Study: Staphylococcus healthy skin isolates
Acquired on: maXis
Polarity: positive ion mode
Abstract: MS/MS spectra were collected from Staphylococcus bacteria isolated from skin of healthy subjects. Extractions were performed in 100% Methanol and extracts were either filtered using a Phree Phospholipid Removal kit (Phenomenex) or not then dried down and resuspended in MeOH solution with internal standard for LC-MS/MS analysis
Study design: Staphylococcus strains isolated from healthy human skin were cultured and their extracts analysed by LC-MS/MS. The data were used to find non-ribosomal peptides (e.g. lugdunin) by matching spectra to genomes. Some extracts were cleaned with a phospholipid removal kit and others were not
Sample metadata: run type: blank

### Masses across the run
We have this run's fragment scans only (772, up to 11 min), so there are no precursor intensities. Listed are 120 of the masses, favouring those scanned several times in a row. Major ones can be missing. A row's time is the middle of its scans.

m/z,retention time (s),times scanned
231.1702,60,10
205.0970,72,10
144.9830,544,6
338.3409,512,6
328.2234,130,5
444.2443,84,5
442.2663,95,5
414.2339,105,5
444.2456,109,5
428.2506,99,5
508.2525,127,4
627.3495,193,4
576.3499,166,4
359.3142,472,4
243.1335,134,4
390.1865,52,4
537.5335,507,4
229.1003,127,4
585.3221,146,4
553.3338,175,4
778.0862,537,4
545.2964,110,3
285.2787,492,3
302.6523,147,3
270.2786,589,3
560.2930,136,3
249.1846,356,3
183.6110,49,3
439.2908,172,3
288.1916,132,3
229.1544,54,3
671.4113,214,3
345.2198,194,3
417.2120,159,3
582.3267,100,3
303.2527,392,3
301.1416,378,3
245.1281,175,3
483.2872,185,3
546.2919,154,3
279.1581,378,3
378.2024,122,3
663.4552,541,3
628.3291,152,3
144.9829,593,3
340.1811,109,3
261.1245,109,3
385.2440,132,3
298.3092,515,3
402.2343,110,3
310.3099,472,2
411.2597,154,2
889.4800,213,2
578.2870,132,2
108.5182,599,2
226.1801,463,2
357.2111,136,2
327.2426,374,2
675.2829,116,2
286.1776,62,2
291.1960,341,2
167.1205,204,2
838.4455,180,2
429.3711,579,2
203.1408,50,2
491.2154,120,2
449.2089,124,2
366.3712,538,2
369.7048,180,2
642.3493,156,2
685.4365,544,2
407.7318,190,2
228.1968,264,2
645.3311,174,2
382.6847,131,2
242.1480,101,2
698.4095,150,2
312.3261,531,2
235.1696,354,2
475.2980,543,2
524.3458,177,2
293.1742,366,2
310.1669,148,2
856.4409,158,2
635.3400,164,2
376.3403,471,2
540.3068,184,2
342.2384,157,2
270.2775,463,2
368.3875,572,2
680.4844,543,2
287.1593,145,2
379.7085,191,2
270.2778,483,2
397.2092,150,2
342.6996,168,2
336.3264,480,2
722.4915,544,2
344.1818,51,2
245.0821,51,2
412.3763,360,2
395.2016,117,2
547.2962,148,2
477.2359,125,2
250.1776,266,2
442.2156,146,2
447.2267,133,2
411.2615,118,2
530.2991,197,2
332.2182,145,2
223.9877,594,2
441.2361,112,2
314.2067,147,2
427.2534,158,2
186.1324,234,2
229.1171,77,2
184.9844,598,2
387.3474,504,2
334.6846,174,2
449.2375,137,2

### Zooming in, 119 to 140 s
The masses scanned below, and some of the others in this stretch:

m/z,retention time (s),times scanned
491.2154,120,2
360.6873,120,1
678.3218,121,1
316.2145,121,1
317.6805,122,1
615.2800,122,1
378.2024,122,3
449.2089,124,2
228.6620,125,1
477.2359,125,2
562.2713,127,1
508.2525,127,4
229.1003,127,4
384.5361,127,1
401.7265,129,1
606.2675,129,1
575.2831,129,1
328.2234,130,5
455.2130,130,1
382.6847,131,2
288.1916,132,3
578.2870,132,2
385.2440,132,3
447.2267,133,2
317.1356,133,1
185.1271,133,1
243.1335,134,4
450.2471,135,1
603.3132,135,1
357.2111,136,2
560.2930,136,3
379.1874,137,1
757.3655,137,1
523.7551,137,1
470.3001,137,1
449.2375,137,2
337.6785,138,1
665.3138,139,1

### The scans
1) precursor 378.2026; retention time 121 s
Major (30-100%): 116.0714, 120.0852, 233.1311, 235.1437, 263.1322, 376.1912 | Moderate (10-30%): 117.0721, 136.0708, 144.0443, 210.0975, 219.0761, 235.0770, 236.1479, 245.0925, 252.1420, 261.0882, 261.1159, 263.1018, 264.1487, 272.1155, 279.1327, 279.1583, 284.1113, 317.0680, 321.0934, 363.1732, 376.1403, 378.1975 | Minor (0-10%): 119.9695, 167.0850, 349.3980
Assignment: Best ion formula, uncertain: C19H28N3O5+. (p = 0.52).
Peaks:
m/z 279.1583 C16H23O4+ (C3H5N3O lost)
m/z 279.1327 C14H19N2O4+ (C5H9NO lost)
m/z 264.1487 C17H18N3+
m/z 263.1018 C13H15N2O4+ (C6H13NO lost)
m/z 261.0882 C13H13N2O4+ (C6H15NO lost)
m/z 245.0925 C13H13N2O3+ (C6H15NO2 lost)
m/z 235.1437 C13H19N2O2+ (C6H9NO3 lost)
m/z 235.0770 C16H11O2+
m/z 233.1311 C18H17+
m/z 219.0761 C11H11N2O3+ (C8H17NO2 lost)
m/z 167.0850 C13H11+
m/z 144.0443 C9H6NO+
m/z 136.0708 C3H10N3O3+
m/z 116.0714 C5H10NO2+
Ranked candidates for C19H27N3O5 [M+H]+:
Val-Tyr-Pro, CC(C)C(N)C(=O)NC(Cc1ccc(O)cc1)C(=O)N1CCCC1C(=O)O: 28%
Tyr-Val-Pro, CC(C)C(NC(=O)C(N)Cc1ccc(O)cc1)C(=O)N1CCCC1C(=O)O: 10%
something else: 62%

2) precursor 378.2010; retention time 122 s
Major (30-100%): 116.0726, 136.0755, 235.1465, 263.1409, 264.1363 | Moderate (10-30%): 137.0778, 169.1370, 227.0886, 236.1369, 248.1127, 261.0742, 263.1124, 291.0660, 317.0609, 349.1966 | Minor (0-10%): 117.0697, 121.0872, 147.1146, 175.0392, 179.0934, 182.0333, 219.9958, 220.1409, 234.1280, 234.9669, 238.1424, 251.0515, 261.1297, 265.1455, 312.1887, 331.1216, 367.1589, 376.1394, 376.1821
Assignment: C19H28N3O5+; most likely C19H27N3O5 as [M+H]+. No structure assigned. (p = 0.75).
Peaks:
m/z 312.1887 C15H26N3O4+ (C4H2O lost)
m/z 261.0742 C14H13O5+ (C5H15N3 lost)
m/z 238.1424 C13H20NO3+ (C6H8N2O2 lost)
m/z 234.1280 C17H16N+
m/z 227.0886 C11H15O5+ (C8H13N3 lost)
m/z 175.0392 C10H7O3+
m/z 136.0755 C8H10NO+
m/z 121.0872 C5H13O3+
m/z 117.0697 C9H9+
Ranked candidates for C19H27N3O5 [M+H]+:
Val-Tyr-Pro, CC(C)C(N)C(=O)NC(Cc1ccc(O)cc1)C(=O)N1CCCC1C(=O)O: 20%
Tyr-Val-Pro, CC(C)C(NC(=O)C(N)Cc1ccc(O)cc1)C(=O)N1CCCC1C(=O)O: 18%
something else: 62%

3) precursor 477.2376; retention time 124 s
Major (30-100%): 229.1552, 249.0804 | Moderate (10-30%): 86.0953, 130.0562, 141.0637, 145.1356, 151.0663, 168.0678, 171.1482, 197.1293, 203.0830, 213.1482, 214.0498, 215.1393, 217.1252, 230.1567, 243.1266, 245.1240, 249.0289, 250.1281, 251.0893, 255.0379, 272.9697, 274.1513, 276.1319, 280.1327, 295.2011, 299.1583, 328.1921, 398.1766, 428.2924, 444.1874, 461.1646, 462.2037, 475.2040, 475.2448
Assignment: C20H37N4O7S+; most likely C20H36N4O7S as [M+H]+. No structure assigned. A better scan would help confirm this. (p = 0.72).
Peaks:
m/z 398.1766 C18H28N3O5S+
m/z 245.1240 C9H17N4O4+
m/z 229.1552 C11H21N2O3+
m/z 217.1252 C11H21O2S+
m/z 215.1393 C10H19N2O3+
m/z 213.1482 C12H21O3+
m/z 197.1293 C10H17N2O2+
m/z 171.1482 C9H19N2O+
m/z 168.0678 C5H14NO3S+
m/z 86.0953 C5H12N+

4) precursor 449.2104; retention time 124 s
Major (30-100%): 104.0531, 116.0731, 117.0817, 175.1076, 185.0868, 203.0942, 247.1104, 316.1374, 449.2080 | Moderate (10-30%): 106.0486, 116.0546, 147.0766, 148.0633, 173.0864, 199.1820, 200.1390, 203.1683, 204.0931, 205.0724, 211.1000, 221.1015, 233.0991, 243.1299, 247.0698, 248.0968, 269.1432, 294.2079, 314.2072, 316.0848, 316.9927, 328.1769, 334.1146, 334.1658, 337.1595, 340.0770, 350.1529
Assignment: C18H33N4O7S+; most likely C18H32N4O7S as [M+H]+. No structure assigned. A better scan would help confirm this. (p = 0.77).
Peaks:
m/z 449.2080 C18H33N4O7S+ precursor
m/z 350.1529 C17H24N3O3S+
m/z 337.1595 C17H25N2O3S+
m/z 334.1658 C15H28NO5S+ (C3H5N3O2 lost)
m/z 316.1374 C14H22NO7+ (C4H11N3S lost)
m/z 316.0848 C13H18NO6S+ (C5H15N3O lost)
m/z 314.2072 C15H28N3O4+ (C3H5NO3S lost)
m/z 269.1432 C12H21N4OS+ (C6H12O6 lost)
m/z 248.0968 C10H18NO4S+
m/z 247.1104 C10H19N2O3S+
m/z 200.1390 C9H18N3O2+
m/z 199.1820 C11H23N2O+
m/z 175.1076 C7H15N2O3+
m/z 173.0864 C6H13N4S+
m/z 147.0766 C5H11N2O3+
m/z 116.0546 C5H10NS+
m/z 104.0531 C4H10NS+
Ranked candidates for C18H32N4O7S [M+H]+:
CSCCC(NC(=O)C(NC(=O)C(N)C(C)O)C(C)O)C(=O)N1CCCC1C(=O)O: 31%
something else: 69%

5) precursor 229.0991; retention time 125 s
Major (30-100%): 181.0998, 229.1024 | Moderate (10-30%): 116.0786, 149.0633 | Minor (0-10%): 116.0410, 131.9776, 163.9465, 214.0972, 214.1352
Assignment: Composition C10H17N2O2S+; not identified further. A better scan would help confirm this.

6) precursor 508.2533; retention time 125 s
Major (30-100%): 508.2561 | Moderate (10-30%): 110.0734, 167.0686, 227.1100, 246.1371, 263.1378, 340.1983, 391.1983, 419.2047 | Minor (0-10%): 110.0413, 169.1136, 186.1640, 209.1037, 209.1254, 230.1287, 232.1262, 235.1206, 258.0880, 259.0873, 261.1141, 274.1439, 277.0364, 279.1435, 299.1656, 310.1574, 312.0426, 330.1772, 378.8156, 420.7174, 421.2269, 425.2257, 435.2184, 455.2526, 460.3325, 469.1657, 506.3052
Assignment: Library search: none. Formula candidates: C26H38NO9+, score 0.11.

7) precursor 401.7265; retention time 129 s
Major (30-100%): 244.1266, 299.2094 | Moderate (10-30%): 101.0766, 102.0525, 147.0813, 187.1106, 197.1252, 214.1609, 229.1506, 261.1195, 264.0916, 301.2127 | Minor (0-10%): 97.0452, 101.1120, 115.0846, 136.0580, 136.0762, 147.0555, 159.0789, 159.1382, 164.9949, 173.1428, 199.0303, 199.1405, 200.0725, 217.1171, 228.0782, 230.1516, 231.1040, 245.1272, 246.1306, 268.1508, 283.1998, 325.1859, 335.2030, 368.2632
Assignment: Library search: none. No confident formula. Small ions: 115.0846 C5H11N2O+.

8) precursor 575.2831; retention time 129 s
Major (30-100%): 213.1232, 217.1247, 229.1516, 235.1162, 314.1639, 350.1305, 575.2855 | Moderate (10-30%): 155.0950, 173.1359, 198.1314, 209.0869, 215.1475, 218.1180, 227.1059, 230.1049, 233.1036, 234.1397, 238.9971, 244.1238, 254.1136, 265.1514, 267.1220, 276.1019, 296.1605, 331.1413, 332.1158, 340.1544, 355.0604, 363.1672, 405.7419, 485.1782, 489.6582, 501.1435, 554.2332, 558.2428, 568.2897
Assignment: Best ion formula, uncertain: C27H39N6O8+. A better scan would help confirm this. (p = 0.61).
Peaks:
m/z 575.2855 C27H39N6O8+ precursor
m/z 355.0604 C11H11N6O8+
m/z 340.1544 C20H22NO4+
m/z 296.1605 C14H22N3O4+
m/z 276.1019 C18H14NO2+
m/z 254.1136 C11H16N3O4+
m/z 244.1238 C5H18N5O6+
m/z 230.1049 C11H12N5O+
m/z 229.1516 C11H21N2O3+
m/z 218.1180 C13H16NO2+
m/z 215.1475 C9H19N4O2+
m/z 213.1232 C10H17N2O3+
m/z 209.0869 C5H13N4O5+
Ranked candidates for C27H38N6O8 [M+H]+:
NC(=O)CCC(NC(=O)C1CCCN1C(=O)C1CCCN1C(=O)C(N)Cc1ccccc1)C(=O)NC(CO)C(=O)O: 19%
CC(NC(=O)CNC(=O)C1CCCN1C(=O)C1CCCN1C(=O)C(N)Cc1ccccc1)C(=O)NC(CO)C(=O)O (in silico): 3%
something else: 78%

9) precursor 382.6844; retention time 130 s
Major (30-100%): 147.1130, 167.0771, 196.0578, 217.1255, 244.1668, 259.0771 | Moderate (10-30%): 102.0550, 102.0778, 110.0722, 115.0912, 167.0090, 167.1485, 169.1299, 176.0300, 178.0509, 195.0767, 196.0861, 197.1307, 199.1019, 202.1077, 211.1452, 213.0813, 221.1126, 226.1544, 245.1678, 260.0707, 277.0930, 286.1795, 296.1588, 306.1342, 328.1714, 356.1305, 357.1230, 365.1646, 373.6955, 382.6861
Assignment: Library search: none. No confident formula. Small ions: 102.0550 C4H8NO2+.

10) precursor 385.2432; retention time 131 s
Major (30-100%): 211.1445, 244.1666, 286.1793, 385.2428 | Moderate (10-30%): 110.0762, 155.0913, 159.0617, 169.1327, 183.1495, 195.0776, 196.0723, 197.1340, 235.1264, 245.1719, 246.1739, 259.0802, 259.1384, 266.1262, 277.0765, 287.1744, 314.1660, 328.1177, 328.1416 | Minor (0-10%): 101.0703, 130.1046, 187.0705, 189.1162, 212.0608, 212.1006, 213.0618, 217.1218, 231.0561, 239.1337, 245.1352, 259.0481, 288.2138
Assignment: C18H33N4O5+; most likely C18H32N4O5 as [M+H]+. No structure assigned. A better scan would help confirm this. (p = 0.91).
Peaks:
m/z 385.2428 C18H33N4O5+ precursor
m/z 288.2138 C15H30NO4+ (C3H3N3O lost)
m/z 259.1384 C10H19N4O4+ (C8H14O lost)
m/z 245.1352 C12H21O5+ (C6H12N4 lost)
m/z 239.1337 C7H19N4O5+ (C11H14 lost)
m/z 235.1264 C9H19N2O5+ (C9H14N2 lost)
m/z 213.0618 C7H9N4O4+ (C11H24O lost)
m/z 212.1006 C9H14N3O3+ (C9H19NO2 lost)
m/z 211.1445 C11H19N2O2+ (C7H14N2O3 lost)
m/z 197.1340 C15H17+
m/z 196.0723 C8H10N3O3+ (C10H23NO2 lost)
m/z 195.0776 C9H11N2O3+ (C9H22N2O2 lost)
m/z 187.0705 C7H11N2O4+ (C11H22N2O lost)
m/z 183.1495 C10H19N2O+
m/z 169.1327 C9H17N2O+
m/z 155.0913 C6H11N4O+
m/z 101.0703 C4H9N2O+

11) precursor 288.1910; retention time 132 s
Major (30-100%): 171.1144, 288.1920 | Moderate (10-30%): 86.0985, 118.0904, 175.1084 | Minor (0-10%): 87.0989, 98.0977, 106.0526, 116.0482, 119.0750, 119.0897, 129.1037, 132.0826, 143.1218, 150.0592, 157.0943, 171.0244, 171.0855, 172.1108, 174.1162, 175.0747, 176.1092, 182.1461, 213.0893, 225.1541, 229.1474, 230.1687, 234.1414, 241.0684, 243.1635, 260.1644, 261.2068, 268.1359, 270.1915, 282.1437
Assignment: C13H26N3O4+; most likely C13H25N3O4 as [M+H]+. No structure assigned. A better scan would help confirm this. (p = 0.93).
Peaks:
m/z 288.1920 C13H26N3O4+ precursor
m/z 175.1084 C7H15N2O3+ (C6H11NO lost)
m/z 172.1108 C12H14N+
m/z 171.1144 C8H15N2O2+ (C5H11NO2 lost)
m/z 129.1037 C6H13N2O+ (C7H13NO3 lost)
m/z 116.0482 C8H6N+
m/z 98.0977 C6H12N+ (C7H14N2O4 lost)
Ranked candidates for C13H25N3O4 [M+H]+:
Leu-Gly-Val, CC(C)CC(N)C(=O)NCC(=O)NC(C(=O)O)C(C)C: 25%
Ile-Gly-Val, CCC(C)C(N)C(=O)NCC(=O)NC(C(=O)O)C(C)C: 15%
something else: 60%

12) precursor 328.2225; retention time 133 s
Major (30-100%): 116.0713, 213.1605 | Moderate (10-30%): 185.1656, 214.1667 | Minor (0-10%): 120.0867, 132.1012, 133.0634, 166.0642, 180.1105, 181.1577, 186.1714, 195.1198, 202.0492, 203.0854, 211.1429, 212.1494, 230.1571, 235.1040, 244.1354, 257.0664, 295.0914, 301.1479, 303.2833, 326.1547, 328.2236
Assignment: C16H30N3O4+; most likely C16H29N3O4 as [M+H]+. No structure assigned. (p = 0.93).
Peaks:
m/z 328.2236 C16H30N3O4+ precursor
m/z 213.1605 C11H21N2O2+ (C5H9NO2 lost)
m/z 211.1429 C11H19N2O2+ (C5H11NO2 lost)
m/z 185.1656 C10H21N2O+ (C6H9NO3 lost)
m/z 181.1577 C12H21O+ (C4H9N3O3 lost)
m/z 166.0642 C12H8N+
m/z 132.1012 C6H14NO2+ (C10H16N2O2 lost)
m/z 116.0713 C5H10NO2+
Ranked candidates for C16H29N3O4 [M+H]+:
Ile-Val-Pro, CCC(C)C(N)C(=O)NC(C(=O)N1CCCC1C(=O)O)C(C)C: 6%
Val-Leu-Pro, CC(C)CC(NC(=O)C(N)C(C)C)C(=O)N1CCCC1C(=O)O: 6%
Leu-Val-Pro, CC(C)CC(N)C(=O)NC(C(=O)N1CCCC1C(=O)O)C(C)C: 6%
Val-Ile-Pro, CCC(C)C(NC(=O)C(N)C(C)C)C(=O)N1CCCC1C(=O)O: 6%
something else: 76%

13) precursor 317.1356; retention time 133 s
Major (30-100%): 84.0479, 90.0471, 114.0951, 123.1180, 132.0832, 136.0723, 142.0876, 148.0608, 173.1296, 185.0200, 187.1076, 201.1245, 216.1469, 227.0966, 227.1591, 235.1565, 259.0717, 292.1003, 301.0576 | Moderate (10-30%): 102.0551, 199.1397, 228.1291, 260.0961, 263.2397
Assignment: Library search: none. No confident formula. Small ions: 142.0876 C7H12NO2+, 123.1180 C9H15+, 102.0551 C4H8NO2+.

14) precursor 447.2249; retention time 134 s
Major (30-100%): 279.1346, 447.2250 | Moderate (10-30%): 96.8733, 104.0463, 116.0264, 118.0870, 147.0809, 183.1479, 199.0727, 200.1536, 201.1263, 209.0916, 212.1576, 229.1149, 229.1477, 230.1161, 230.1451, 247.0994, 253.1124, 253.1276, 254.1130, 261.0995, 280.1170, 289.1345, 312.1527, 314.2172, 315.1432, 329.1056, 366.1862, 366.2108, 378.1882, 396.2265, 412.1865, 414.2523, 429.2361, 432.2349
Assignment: C19H35N4O6S+; most likely C19H34N4O6S as [M+H]+. No structure assigned. A better scan would help confirm this. (p = 0.79).
Peaks:
m/z 447.2250 C19H35N4O6S+ precursor
m/z 412.1865 C19H30N3O5S+ (H2O + NH3 lost)
m/z 329.1056 C15H21O6S+ (C4H14N4 lost)
m/z 315.1432 C16H19N4O3+
m/z 314.2172 C17H32NO2S+ (C2H3N3O4 lost)
m/z 280.1170 C14H18NO5+
m/z 261.0995 C9H17N4O3S+ (C10H18O3 lost)
m/z 254.1130 C11H16N3O4+ (C8H19NO2S lost)
m/z 247.0994 C11H19O4S+
m/z 230.1161 C14H16NO2+
m/z 229.1477 C10H21N4S+
m/z 229.1149 C5H17N4O6+
m/z 209.0916 C10H13N2O3+
m/z 201.1263 C14H17O+
m/z 183.1479 C10H19N2O+
m/z 147.0809 C10H11O+
m/z 118.0870 C5H12NO2+
m/z 116.0264 C3H6N3S+

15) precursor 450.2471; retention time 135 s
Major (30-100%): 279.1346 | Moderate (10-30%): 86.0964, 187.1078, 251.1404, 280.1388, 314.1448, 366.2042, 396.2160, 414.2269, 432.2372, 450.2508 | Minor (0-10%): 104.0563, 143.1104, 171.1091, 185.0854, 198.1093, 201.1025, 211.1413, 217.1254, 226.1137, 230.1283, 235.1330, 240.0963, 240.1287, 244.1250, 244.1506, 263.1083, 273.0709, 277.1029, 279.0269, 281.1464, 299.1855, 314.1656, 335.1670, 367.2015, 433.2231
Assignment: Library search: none. No confident formula. Precursor loses H2O to 432.2372, 2 H2O to 414.2269, 3 H2O to 396.2160. Small ions: 86.0964 C5H12N+.

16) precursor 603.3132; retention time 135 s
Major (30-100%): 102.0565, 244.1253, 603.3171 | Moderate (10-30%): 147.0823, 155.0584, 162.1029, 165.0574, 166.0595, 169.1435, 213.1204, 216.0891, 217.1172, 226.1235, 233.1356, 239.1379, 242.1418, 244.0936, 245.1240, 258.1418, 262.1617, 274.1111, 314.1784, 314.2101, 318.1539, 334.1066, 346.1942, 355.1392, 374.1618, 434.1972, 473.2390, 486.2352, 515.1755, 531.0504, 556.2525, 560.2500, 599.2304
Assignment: Best ion formula, uncertain: C29H43N6O8+. A better scan would help confirm this. (p = 0.72).
Peaks:
m/z 603.3171 C29H43N6O8+ precursor
m/z 486.2352 C24H32N5O6+ (C5H11NO2 lost)
m/z 434.1972 C26H28NO5+
m/z 374.1618 C20H24NO6+
m/z 334.1066 C15H16N3O6+
m/z 245.1240 C9H17N4O4+
m/z 244.1253 C5H18N5O6+
m/z 242.1418 C13H16N5+
m/z 239.1379 C12H19N2O3+
m/z 226.1235 C15H16NO+
m/z 213.1204 C5H17N4O5+
m/z 169.1435 C8H17N4+
m/z 162.1029 C9H12N3+
m/z 155.0584 C10H7N2+
m/z 102.0565 C4H8NO2+
Ranked candidates for C29H42N6O8 [M+H]+:
CC(C)C(N)C(=O)N1CCCC1C(=O)NC(Cc1ccc(O)cc1)C(=O)N1CCCC1C(=O)NC(CCC(N)=O)C(=O)O: 24%
something else: 76%

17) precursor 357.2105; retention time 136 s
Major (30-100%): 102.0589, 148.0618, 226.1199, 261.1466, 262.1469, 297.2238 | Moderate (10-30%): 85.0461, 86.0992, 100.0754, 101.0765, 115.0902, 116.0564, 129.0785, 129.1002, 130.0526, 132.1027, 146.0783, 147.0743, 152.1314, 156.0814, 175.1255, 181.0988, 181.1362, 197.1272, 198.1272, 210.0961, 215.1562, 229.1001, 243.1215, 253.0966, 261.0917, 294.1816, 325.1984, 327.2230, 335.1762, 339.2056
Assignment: C16H29N4O5+; most likely C16H28N4O5 as [M+H]+. No structure assigned. A better scan would help confirm this. (p = 0.82).
Peaks:
m/z 339.2056 C16H27N4O4+ (H2O lost)
m/z 294.1816 C15H24N3O3+ (CH5NO2 lost)
m/z 215.1562 C14H19N2+
m/z 198.1272 C14H16N+
m/z 197.1272 C10H17N2O2+ (C6H12N2O3 lost)
m/z 156.0814 C11H10N+
m/z 148.0618 C5H10NO4+
m/z 132.1027 C6H14NO2+
m/z 129.1002 C6H13N2O+
m/z 100.0754 C5H10NO+
Ranked candidates for C16H28N4O5 [M+H]+:
Pro-Gln-Ile, CCC(C)C(NC(=O)C(CCC(N)=O)NC(=O)C1CCCN1)C(=O)O: 14%
something else: 86%

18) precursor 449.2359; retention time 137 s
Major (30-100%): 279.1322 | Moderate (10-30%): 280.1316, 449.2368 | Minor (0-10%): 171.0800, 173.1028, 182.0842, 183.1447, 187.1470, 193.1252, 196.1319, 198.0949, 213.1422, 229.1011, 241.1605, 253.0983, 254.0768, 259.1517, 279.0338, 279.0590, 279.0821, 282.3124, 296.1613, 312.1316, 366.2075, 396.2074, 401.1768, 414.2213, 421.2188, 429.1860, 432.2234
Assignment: C22H33N4O6+; most likely C22H32N4O6 as [M+H]+. No structure assigned. A better scan would help confirm this. (p = 0.88).
Peaks:
m/z 449.2368 C22H33N4O6+ precursor
m/z 401.1768 C20H25N4O5+
m/z 280.1316 C13H18N3O4+ (C9H15NO2 lost)
m/z 279.0590 C12H11N2O6+ (C10H22N2 lost)
m/z 279.0338 C10H7N4O6+ (C12H26 lost)
m/z 259.1517 C13H23O5+ (C9H10N4O lost)
m/z 254.0768 C10H12N3O5+ (C12H21NO lost)
m/z 241.1605 C17H21O+
m/z 229.1011 C18H13+
m/z 196.1319 C11H18NO2+
m/z 187.1470 C14H19+
m/z 173.1028 C6H13N4O2+
m/z 171.0800 C12H11O+

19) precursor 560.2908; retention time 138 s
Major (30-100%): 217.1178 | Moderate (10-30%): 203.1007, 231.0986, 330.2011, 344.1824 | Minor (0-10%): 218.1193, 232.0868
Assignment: C24H42N5O10+; most likely C24H41N5O10 as [M+H]+. No structure assigned. (p = 0.92). Likely class: Polypeptides.
Peaks:
m/z 344.1824 C15H26N3O6+
m/z 217.1178 C9H17N2O4+
Ranked candidates for C24H41N5O10 [M+H]+:
CCC(C)C(NC(=O)C(CCC(=O)O)NC(=O)C(N)C(C)O)C(=O)N1CCCC1C(=O)NC(C(=O)O)C(C)O (in silico): 12%
CC(C)CC(NC(=O)C(CCC(=O)O)NC(=O)C(N)C(C)O)C(=O)N1CCCC1C(=O)NC(C(=O)O)C(C)O (in silico): 7%
something else: 81%

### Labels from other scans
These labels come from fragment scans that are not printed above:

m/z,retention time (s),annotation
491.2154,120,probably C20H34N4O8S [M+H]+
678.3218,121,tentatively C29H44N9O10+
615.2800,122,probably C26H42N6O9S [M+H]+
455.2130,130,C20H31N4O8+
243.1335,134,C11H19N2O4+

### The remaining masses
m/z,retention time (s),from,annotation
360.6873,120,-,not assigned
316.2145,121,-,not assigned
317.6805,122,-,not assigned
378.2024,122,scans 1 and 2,probably C19H27N3O5 [M+H]+
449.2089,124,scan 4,probably C18H32N4O7S [M+H]+
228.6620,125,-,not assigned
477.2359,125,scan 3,probably C20H36N4O7S [M+H]+
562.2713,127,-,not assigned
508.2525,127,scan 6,not assigned
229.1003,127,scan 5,probably C10H17N2O2S+
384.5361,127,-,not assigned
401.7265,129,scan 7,not assigned
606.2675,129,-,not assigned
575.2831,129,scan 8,tentatively C27H39N6O8+
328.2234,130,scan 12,probably C16H29N3O4 [M+H]+
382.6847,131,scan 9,not assigned
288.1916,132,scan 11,probably C13H25N3O4 [M+H]+
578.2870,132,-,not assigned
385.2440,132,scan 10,probably C18H32N4O5 [M+H]+
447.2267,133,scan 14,probably C19H34N4O6S [M+H]+
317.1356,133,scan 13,not assigned
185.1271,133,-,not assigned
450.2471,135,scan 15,not assigned
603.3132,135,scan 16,tentatively C29H43N6O8+
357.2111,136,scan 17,probably C16H28N4O5 [M+H]+
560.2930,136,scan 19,probably C24H41N5O10 [M+H]+
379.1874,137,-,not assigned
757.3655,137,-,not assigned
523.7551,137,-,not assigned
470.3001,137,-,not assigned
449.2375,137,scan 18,probably C22H32N4O6 [M+H]+
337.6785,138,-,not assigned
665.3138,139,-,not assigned